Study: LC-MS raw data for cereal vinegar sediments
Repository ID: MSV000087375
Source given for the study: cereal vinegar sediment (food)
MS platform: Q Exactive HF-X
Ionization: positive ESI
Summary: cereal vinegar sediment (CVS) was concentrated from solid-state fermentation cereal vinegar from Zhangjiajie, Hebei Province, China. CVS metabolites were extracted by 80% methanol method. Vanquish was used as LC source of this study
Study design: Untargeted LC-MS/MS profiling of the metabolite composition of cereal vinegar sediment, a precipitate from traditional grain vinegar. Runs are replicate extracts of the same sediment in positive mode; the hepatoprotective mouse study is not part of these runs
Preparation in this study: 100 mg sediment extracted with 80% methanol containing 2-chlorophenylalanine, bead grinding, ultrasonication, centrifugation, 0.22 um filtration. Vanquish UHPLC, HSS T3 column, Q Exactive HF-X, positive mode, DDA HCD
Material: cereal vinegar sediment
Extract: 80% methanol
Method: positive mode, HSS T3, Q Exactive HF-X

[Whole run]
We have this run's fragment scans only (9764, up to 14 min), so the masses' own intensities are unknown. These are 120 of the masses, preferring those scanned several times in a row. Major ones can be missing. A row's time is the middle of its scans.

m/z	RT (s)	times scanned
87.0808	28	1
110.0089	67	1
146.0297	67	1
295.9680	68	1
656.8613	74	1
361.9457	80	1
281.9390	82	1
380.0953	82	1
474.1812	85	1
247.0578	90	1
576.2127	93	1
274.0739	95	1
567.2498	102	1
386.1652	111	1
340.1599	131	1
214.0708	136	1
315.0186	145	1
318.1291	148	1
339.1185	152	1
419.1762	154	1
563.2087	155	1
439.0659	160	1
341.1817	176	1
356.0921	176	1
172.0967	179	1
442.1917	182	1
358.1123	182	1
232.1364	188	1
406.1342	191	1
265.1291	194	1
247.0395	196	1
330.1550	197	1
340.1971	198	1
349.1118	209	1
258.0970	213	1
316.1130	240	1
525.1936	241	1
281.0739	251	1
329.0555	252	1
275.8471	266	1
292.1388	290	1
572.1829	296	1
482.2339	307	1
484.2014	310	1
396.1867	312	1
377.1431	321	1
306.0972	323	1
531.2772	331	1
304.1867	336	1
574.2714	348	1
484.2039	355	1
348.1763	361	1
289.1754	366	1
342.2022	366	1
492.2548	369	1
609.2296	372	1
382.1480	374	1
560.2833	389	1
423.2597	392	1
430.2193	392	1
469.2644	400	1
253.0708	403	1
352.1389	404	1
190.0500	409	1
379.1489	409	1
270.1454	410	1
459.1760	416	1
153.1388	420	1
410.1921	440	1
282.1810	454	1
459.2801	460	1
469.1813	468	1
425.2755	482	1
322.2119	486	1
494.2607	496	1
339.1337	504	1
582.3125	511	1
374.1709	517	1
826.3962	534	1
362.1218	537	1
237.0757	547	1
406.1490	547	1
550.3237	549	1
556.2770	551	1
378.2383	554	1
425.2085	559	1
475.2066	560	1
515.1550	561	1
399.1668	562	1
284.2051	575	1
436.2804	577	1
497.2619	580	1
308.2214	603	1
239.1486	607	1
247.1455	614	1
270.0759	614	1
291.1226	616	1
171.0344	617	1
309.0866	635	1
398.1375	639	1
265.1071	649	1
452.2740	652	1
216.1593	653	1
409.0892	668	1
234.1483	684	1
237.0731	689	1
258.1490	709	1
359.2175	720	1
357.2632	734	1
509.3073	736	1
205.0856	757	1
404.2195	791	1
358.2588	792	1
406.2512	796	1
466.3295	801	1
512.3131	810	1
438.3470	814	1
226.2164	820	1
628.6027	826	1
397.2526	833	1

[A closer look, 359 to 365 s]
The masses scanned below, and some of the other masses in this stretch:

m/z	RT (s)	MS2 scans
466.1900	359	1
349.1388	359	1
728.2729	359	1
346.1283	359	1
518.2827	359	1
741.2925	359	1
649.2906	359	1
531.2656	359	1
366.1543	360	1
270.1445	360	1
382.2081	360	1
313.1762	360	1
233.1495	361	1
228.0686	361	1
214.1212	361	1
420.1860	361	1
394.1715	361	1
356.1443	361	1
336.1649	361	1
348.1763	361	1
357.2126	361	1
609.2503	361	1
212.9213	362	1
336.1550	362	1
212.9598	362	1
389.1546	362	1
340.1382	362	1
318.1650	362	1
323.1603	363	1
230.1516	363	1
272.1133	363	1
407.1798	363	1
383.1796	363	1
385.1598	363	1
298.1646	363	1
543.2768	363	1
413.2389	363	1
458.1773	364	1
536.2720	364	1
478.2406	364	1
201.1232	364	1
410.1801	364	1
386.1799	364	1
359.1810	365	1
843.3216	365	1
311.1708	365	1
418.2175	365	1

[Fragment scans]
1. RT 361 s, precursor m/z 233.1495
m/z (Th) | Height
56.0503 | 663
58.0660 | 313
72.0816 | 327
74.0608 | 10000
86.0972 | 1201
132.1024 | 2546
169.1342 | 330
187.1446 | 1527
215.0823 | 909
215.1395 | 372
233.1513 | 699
Likely formula C10H20N2O4 ([M+H]+, ion C10H21N2O4+). Class: Carboxylic acids and derivatives.
Peak formulas, by exact mass: 56.0503 = C3H6N+ | 74.0608 = C3H8NO+ | 86.0972 = C5H12N+ | 132.1024 = C6H14NO2+ | 187.1446 = C9H19N2O2+ loss of CH2O2 | 233.1513 = C10H21N2O4+ precursor

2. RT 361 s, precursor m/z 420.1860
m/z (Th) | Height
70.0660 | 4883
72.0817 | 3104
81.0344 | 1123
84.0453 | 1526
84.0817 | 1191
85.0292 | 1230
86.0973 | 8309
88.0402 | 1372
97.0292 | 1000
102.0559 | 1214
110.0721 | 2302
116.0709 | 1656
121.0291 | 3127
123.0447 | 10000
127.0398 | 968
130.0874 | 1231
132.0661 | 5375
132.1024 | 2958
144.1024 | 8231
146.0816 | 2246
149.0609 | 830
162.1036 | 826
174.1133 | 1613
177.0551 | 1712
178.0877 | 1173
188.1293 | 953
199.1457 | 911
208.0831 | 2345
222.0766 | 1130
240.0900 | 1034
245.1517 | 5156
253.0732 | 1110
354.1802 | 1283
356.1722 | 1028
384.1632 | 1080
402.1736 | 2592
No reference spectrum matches. No confident formula. Mass differences fit CH2O2 + H2O to 356.1722. Small ions: 174.1133 C8H16NO3+, 162.1036 C9H12N3+, 146.0816 C6H12NO3+, 144.1024 C7H14NO2+, 132.1024 C6H14NO2+, 132.0661 C5H10NO3+, 130.0874 C6H12NO2+, 127.0398 C6H7O3+, 123.0447 C7H7O2+, 116.0709 C5H10NO2+, 110.0721 C5H8N3+, 102.0559 C4H8NO2+, 97.0292 C5H5O2+, 88.0402 C3H6NO2+, 86.0973 C5H12N+, 85.0292 C4H5O2+, 84.0817 C5H10N+, 84.0453 C4H6NO+, 81.0344 C5H5O+, 72.0817 C4H10N+, 70.0660 C4H8N+. Often a marker: 110.0721 (histidine immonium), 86.0973 (leucine or isoleucine immonium), 84.0453 (glutamate or glutamine fragment); isomers are possible.

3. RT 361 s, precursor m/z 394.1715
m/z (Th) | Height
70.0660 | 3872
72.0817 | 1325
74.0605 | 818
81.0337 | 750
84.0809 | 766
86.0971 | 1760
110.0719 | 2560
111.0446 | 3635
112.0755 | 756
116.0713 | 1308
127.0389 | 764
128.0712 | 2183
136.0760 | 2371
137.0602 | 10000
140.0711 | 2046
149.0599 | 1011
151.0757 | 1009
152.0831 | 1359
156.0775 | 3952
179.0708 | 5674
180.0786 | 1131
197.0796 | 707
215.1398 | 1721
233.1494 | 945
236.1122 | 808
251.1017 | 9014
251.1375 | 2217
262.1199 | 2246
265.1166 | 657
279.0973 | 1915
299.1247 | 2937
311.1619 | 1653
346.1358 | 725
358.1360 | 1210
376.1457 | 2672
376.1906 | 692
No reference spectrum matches. Candidate ion formulas, none certain: C17H24N5O6+, score 0.26. Mass differences fit C12H20O10 to 70.0660. Small ions: 156.0775 C6H10N3O2+, 140.0711 C7H10NO2+, 136.0760 C8H10NO+, 128.0712 C6H10NO2+, 116.0713 C5H10NO2+, 111.0446 C6H7O2+, 110.0719 C5H8N3+, 86.0971 C5H12N+, 84.0809 C5H10N+, 81.0337 C5H5O+, 74.0605 C3H8NO+, 72.0817 C4H10N+, 70.0660 C4H8N+. Often a marker: 136.0760 (tyrosine immonium), 110.0719 (histidine immonium), 86.0971 (leucine or isoleucine immonium); isomers are possible.

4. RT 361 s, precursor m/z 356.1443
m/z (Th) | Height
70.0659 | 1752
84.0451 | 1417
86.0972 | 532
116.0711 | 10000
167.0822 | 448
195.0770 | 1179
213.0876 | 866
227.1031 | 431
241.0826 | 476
Likely formula C15H21N3O7 ([M+H]+, ion C15H22N3O7+).
Peak formulas, by exact mass: 70.0659 = C4H8N+ | 84.0451 = C4H6NO+ | 86.0972 = C5H12N+ | 116.0711 = C5H10NO2+ | 167.0822 = C8H11N2O2+ | 195.0770 = C9H11N2O3+ | 213.0876 = C9H13N2O4+ | 227.1031 = C10H15N2O4+ | 241.0826 = C10H13N2O5+
Possible structures (probability): Glu-Glu-Pro, NC(CCC(=O)O)C(=O)NC(CCC(=O)O)C(=O)N1CCCC1C(=O)O as [M+H-H2O]+, p=18% | O=C(O)CCC(NC(=O)C1CCC(=O)N1)C(=O)N1CCCC1C(=O)O as [M+H]+ (in silico), p=13% | none of these, p=69%

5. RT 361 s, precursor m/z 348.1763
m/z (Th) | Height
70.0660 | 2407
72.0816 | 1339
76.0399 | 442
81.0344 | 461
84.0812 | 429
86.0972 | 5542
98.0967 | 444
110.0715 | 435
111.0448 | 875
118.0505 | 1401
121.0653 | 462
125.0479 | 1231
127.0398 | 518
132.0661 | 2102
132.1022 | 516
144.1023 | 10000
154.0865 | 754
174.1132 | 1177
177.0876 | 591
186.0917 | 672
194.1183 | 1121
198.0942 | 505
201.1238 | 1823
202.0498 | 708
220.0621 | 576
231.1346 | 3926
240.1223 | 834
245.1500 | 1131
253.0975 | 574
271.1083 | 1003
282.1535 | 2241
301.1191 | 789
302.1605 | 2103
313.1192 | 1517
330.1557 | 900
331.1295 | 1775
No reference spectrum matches. Candidate ion formulas, none certain: C14H26N3O7+, score 0.37. Small ions: 174.1132 C8H16NO3+, 144.1023 C7H14NO2+, 132.1022 C6H14NO2+, 132.0661 C5H10NO3+, 127.0398 C6H7O3+, 118.0505 C4H8NO3+, 111.0448 C6H7O2+, 86.0972 C5H12N+, 72.0816 C4H10N+, 70.0660 C4H8N+. Often a marker: 86.0972 (leucine or isoleucine immonium), 70.0660 (proline immonium); isomers are possible.

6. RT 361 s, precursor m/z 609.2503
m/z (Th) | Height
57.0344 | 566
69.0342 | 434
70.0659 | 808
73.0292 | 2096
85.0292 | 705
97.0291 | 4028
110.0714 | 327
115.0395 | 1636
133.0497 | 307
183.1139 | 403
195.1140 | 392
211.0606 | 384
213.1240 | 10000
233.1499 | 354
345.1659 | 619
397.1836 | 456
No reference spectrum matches. No confident formula. Small ions: 115.0395 C5H7O3+, 97.0291 C5H5O2+, 85.0292 C4H5O2+, 73.0292 C3H5O2+, 70.0659 C4H8N+.

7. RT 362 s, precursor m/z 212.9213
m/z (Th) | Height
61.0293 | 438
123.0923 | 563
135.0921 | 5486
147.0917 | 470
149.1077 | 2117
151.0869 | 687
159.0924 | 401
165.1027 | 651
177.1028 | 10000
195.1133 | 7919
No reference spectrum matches. No confident formula.

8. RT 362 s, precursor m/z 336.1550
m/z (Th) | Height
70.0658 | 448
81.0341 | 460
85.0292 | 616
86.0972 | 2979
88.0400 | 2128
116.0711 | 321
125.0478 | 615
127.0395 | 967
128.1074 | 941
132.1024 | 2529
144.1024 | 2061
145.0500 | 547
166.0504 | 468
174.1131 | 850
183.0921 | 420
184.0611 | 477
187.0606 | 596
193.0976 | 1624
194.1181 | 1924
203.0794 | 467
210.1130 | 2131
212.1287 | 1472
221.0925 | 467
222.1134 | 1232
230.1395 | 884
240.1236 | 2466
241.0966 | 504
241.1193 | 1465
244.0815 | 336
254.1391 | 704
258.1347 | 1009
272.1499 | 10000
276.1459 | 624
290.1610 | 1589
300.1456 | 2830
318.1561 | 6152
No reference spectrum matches. No confident formula. Small ions: 174.1131 C8H16NO3+, 144.1024 C7H14NO2+, 132.1024 C6H14NO2+, 128.1074 C7H14NO+, 127.0395 C6H7O3+, 88.0400 C3H6NO2+, 86.0972 C5H12N+, 85.0292 C4H5O2+. Often a marker: 86.0972 (leucine or isoleucine immonium); isomers are possible.

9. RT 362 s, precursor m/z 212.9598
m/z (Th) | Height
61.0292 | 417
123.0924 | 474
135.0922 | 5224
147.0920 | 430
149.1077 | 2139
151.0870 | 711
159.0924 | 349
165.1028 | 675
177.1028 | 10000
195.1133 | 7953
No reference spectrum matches. No confident formula.

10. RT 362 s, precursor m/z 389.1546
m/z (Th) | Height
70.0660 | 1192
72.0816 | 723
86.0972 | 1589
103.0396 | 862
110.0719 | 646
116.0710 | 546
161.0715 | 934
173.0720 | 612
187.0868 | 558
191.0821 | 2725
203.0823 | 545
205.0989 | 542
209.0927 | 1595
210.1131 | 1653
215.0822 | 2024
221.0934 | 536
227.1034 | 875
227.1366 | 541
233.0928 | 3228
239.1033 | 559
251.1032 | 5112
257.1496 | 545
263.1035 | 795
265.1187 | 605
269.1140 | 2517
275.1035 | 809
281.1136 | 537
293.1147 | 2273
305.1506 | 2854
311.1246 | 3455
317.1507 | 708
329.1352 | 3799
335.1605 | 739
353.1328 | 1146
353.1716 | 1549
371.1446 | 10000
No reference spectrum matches. Candidate ion formulas, none certain: C15H22N6NaO5+, score 0.10. Mass differences fit C2H4O2 to 329.1352, C6H12O6 to 209.0927. Small ions: 116.0710 C5H10NO2+, 110.0719 C5H8N3+, 103.0396 C4H7O3+, 86.0972 C5H12N+, 72.0816 C4H10N+, 70.0660 C4H8N+. Often a marker: 86.0972 (leucine or isoleucine immonium); isomers are possible.

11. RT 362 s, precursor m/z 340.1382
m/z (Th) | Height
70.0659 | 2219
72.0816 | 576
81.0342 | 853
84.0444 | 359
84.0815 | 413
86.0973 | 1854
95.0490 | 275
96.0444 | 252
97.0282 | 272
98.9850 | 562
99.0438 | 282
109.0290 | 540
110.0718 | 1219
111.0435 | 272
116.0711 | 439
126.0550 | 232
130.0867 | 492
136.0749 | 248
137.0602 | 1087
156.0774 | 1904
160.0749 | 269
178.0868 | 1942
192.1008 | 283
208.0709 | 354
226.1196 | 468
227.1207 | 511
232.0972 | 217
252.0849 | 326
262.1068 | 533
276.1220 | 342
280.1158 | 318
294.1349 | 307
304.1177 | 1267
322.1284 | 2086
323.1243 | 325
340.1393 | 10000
Tentative composition C16H22NO7+. A better scan would help confirm this.
Peak formulas, by exact mass: 70.0659 = C4H8N+ | 72.0816 = C4H10N+ | 81.0342 = C5H5O+ | 84.0444 = C4H6NO+ | 84.0815 = C5H10N+ | 86.0973 = C5H12N+ | 95.0490 = C6H7O+ | 96.0444 = C5H6NO+ | 97.0282 = C5H5O2+ | 99.0438 = C5H7O2+ | 109.0290 = C6H5O2+ | 116.0711 = C5H10NO2+ | 126.0550 = C6H8NO2+ | 130.0867 = C6H12NO2+ | 137.0602 = C8H9O2+ | 178.0868 = C10H12NO2+ | 232.0972 = C13H14NO3+ | 294.1349 = C15H20NO5+ loss of CH2O2 | 340.1393 = C16H22NO7+ precursor

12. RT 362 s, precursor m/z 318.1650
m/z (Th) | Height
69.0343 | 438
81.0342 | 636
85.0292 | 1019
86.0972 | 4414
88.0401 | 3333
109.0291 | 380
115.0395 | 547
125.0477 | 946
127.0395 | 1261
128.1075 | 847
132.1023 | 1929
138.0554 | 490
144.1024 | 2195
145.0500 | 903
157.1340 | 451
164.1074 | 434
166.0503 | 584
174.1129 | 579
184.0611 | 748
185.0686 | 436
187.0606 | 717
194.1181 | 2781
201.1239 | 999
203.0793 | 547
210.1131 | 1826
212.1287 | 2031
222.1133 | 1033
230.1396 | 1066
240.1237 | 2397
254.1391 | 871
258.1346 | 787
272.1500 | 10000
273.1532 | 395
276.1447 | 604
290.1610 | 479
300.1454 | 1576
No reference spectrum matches. Candidate ion formulas, none certain: C13H24N3O6+, score 0.11. Small ions: 174.1129 C8H16NO3+, 144.1024 C7H14NO2+, 132.1023 C6H14NO2+, 128.1075 C7H14NO+, 127.0395 C6H7O3+, 115.0395 C5H7O3+, 88.0401 C3H6NO2+, 86.0972 C5H12N+, 85.0292 C4H5O2+, 81.0342 C5H5O+. Often a marker: 86.0972 (leucine or isoleucine immonium); isomers are possible.

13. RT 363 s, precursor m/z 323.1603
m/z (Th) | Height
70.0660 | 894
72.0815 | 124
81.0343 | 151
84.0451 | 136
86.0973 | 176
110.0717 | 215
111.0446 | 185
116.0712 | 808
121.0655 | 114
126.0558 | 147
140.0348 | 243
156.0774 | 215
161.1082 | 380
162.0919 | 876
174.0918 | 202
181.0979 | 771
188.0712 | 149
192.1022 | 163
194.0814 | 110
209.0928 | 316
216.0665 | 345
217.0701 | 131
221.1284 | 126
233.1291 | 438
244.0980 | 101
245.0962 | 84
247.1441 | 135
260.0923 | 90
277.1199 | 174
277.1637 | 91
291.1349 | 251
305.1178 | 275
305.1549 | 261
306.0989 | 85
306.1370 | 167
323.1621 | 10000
Tentative composition C16H23N2O5+.
Peak formulas, by exact mass: 70.0660 = C4H8N+ | 72.0815 = C4H10N+ | 81.0343 = C5H5O+ | 84.0451 = C4H6NO+ | 86.0973 = C5H12N+ | 111.0446 = C6H7O2+ | 116.0712 = C5H10NO2+ | 121.0655 = C8H9O+ | 126.0558 = C6H8NO2+ | 140.0348 = C6H6NO3+ | 161.1082 = C10H13N2+ | 162.0919 = C10H12NO+ | 174.0918 = C11H12NO+ | 181.0979 = C9H13N2O2+ | 188.0712 = C11H10NO2+ | 192.1022 = C11H14NO2+ | 194.0814 = C10H12NO3+ | 209.0928 = C10H13N2O3+ | 233.1291 = C13H17N2O2+ loss of C3H6O3 | 244.0980 = C14H14NO3+ | 260.0923 = C14H14NO4+ | 277.1199 = C14H17N2O4+ loss of C2H6O | 291.1349 = C15H19N2O4+ loss of CH4O | 323.1621 = C16H23N2O5+ precursor

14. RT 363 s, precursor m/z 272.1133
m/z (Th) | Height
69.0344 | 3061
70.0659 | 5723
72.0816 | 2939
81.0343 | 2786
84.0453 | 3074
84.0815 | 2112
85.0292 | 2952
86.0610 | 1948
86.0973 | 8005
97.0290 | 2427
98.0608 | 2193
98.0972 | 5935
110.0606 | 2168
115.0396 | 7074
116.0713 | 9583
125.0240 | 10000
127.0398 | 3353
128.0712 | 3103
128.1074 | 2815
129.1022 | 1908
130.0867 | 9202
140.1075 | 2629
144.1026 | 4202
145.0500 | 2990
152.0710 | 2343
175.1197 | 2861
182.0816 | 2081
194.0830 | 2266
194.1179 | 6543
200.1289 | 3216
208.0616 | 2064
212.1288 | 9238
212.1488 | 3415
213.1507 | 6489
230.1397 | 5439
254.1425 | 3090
Tentative composition C12H18NO6+. Another ion of the same compound would help confirm this.
Peak formulas, by exact mass: 69.0344 = C4H5O+ | 70.0659 = C4H8N+ | 72.0816 = C4H10N+ | 81.0343 = C5H5O+ | 84.0453 = C4H6NO+ | 84.0815 = C5H10N+ | 85.0292 = C4H5O2+ | 86.0610 = C4H8NO+ | 86.0973 = C5H12N+ | 97.0290 = C5H5O2+ | 98.0608 = C5H8NO+ | 98.0972 = C6H12N+ | 110.0606 = C6H8NO+ | 115.0396 = C5H7O3+ | 116.0713 = C5H10NO2+ | 125.0240 = C6H5O3+ | 127.0398 = C6H7O3+ | 128.0712 = C6H10NO2+ | 128.1074 = C7H14NO+ | 130.0867 = C6H12NO2+ | 140.1075 = C8H14NO+ | 144.1026 = C7H14NO2+ | 145.0500 = C6H9O4+ | 152.0710 = C8H10NO2+ | 182.0816 = C9H12NO3+ loss of C3H6O3 | 194.0830 = C10H12NO3+ loss of C2H6O3 | 194.1179 = C11H16NO2+ loss of CH2O4 | 200.1289 = C10H18NO3+ loss of C2O3 | 208.0616 = C10H10NO4+

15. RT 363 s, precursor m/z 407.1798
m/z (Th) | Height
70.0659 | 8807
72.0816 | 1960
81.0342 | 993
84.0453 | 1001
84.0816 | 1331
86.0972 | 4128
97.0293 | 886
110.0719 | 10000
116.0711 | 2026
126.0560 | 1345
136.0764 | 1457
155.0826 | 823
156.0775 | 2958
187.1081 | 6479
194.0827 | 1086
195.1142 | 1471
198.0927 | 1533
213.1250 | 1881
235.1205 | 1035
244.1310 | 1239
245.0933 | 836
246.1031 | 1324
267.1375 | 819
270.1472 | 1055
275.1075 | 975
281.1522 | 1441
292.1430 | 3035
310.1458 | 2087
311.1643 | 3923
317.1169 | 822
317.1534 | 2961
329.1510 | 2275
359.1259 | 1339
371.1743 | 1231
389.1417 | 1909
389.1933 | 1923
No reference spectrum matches. No confident formula. Small ions: 156.0775 C6H10N3O2+, 155.0826 C7H11N2O2+, 136.0764 C8H10NO+, 126.0560 C6H8NO2+, 116.0711 C5H10NO2+, 110.0719 C5H8N3+, 97.0293 C5H5O2+, 86.0972 C5H12N+, 84.0816 C5H10N+, 84.0453 C4H6NO+, 81.0342 C5H5O+, 72.0816 C4H10N+, 70.0659 C4H8N+. Often a marker: 110.0719 (histidine immonium), 86.0972 (leucine or isoleucine immonium), 70.0659 (proline immonium); isomers are possible.

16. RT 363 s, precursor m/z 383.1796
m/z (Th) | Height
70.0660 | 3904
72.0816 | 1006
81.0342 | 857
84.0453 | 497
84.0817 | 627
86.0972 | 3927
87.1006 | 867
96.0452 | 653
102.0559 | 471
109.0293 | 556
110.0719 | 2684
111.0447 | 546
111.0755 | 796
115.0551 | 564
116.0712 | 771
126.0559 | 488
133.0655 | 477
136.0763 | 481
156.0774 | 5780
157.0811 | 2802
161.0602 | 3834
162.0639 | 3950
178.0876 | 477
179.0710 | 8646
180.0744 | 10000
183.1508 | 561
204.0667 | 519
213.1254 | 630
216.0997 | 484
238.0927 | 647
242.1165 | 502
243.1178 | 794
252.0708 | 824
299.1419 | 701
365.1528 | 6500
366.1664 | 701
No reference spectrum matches. No confident formula. Small ions: 156.0774 C6H10N3O2+, 116.0712 C5H10NO2+, 115.0551 C9H7+, 111.0447 C6H7O2+, 110.0719 C5H8N3+, 109.0293 C6H5O2+, 96.0452 C5H6NO+, 86.0972 C5H12N+, 84.0817 C5H10N+, 81.0342 C5H5O+, 72.0816 C4H10N+, 70.0660 C4H8N+. Often a marker: 110.0719 (histidine immonium), 86.0972 (leucine or isoleucine immonium), 70.0660 (proline immonium); isomers are possible.

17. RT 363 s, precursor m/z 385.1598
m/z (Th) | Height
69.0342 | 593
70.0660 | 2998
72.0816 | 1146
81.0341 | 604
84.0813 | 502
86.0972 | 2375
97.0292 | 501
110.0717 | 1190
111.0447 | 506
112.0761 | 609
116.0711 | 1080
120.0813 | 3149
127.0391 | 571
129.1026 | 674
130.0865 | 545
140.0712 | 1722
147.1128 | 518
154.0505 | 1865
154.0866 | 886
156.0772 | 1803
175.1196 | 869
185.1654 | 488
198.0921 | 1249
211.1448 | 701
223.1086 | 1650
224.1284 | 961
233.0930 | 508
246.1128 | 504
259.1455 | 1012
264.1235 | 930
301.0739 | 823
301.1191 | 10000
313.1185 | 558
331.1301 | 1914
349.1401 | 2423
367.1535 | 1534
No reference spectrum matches. Candidate ion formulas, none certain: C17H25N2O8+, score 0.37. Mass differences fit 2 H2O to 349.1401, 3 H2O to 331.1301, C6H10O5 to 223.1086. Small ions: 156.0772 C6H10N3O2+, 154.0866 C8H12NO2+, 154.0505 C7H8NO3+, 140.0712 C7H10NO2+, 130.0865 C6H12NO2+, 129.1026 C6H13N2O+, 120.0813 C8H10N+, 116.0711 C5H10NO2+, 112.0761 C6H10NO+, 111.0447 C6H7O2+, 110.0717 C5H8N3+, 97.0292 C5H5O2+, 86.0972 C5H12N+, 84.0813 C5H10N+, 81.0341 C5H5O+, 72.0816 C4H10N+, 70.0660 C4H8N+, 69.0342 C4H5O+. Often a marker: 120.0813 (phenylalanine immonium), 86.0972 (leucine or isoleucine immonium), 70.0660 (proline immonium); isomers are possible.

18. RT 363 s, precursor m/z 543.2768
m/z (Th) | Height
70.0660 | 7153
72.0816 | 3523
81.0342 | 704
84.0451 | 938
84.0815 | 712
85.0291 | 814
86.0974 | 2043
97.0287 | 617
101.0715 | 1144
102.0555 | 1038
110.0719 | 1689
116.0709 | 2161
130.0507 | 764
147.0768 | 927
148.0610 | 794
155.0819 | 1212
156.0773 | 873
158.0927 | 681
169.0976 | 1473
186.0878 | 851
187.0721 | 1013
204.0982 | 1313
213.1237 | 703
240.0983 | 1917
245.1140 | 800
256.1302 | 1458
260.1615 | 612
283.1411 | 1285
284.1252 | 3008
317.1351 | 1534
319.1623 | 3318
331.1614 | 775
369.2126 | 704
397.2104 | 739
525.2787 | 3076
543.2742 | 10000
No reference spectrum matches. No confident formula. Small ions: 169.0976 C8H13N2O2+, 158.0927 C6H12N3O2+, 156.0773 C6H10N3O2+, 155.0819 C7H11N2O2+, 148.0610 C5H10NO4+, 147.0768 C5H11N2O3+, 130.0507 C5H8NO3+, 116.0709 C5H10NO2+, 110.0719 C5H8N3+, 102.0555 C4H8NO2+, 101.0715 C4H9N2O+, 97.0287 C5H5O2+, 86.0974 C5H12N+, 85.0291 C4H5O2+, 84.0815 C5H10N+, 84.0451 C4H6NO+, 81.0342 C5H5O+, 72.0816 C4H10N+, 70.0660 C4H8N+. Often a marker: 110.0719 (histidine immonium), 86.0974 (leucine or isoleucine immonium), 70.0660 (proline immonium); isomers are possible.

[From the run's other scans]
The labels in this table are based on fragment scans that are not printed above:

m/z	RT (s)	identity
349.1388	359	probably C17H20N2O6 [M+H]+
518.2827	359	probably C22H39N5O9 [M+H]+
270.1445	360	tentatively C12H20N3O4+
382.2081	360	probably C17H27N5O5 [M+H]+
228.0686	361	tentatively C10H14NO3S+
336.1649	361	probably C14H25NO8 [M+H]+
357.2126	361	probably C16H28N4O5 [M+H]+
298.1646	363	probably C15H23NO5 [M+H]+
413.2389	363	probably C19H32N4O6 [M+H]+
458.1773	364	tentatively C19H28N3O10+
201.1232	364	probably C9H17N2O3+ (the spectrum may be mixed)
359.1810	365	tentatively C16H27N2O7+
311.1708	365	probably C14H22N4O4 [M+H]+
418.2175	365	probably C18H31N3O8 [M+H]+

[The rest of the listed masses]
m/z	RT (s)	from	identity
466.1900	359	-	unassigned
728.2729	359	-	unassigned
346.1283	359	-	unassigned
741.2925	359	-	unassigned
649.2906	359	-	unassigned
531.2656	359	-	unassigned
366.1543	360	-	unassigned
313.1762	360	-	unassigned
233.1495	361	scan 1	probably C10H20N2O4 [M+H]+
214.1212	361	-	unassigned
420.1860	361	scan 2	unassigned
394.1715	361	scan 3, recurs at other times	unassigned (perhaps background, or a peak's tail)
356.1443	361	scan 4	probably C15H21N3O7 [M+H]+
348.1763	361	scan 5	unassigned
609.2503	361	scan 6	unassigned
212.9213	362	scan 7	unassigned
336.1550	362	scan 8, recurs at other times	unassigned (perhaps background, or a peak's tail)
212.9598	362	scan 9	unassigned
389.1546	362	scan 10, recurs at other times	unassigned (perhaps background, or a peak's tail)
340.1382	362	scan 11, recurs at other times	tentatively C16H22NO7+ (perhaps background, or a peak's tail)
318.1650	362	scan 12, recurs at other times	unassigned (perhaps background, or a peak's tail)
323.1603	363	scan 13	tentatively C16H23N2O5+
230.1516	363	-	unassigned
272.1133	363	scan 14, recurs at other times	tentatively C12H18NO6+ (perhaps background, or a peak's tail)
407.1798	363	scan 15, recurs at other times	unassigned (perhaps background, or a peak's tail)
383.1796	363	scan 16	unassigned
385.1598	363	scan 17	unassigned
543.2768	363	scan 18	unassigned
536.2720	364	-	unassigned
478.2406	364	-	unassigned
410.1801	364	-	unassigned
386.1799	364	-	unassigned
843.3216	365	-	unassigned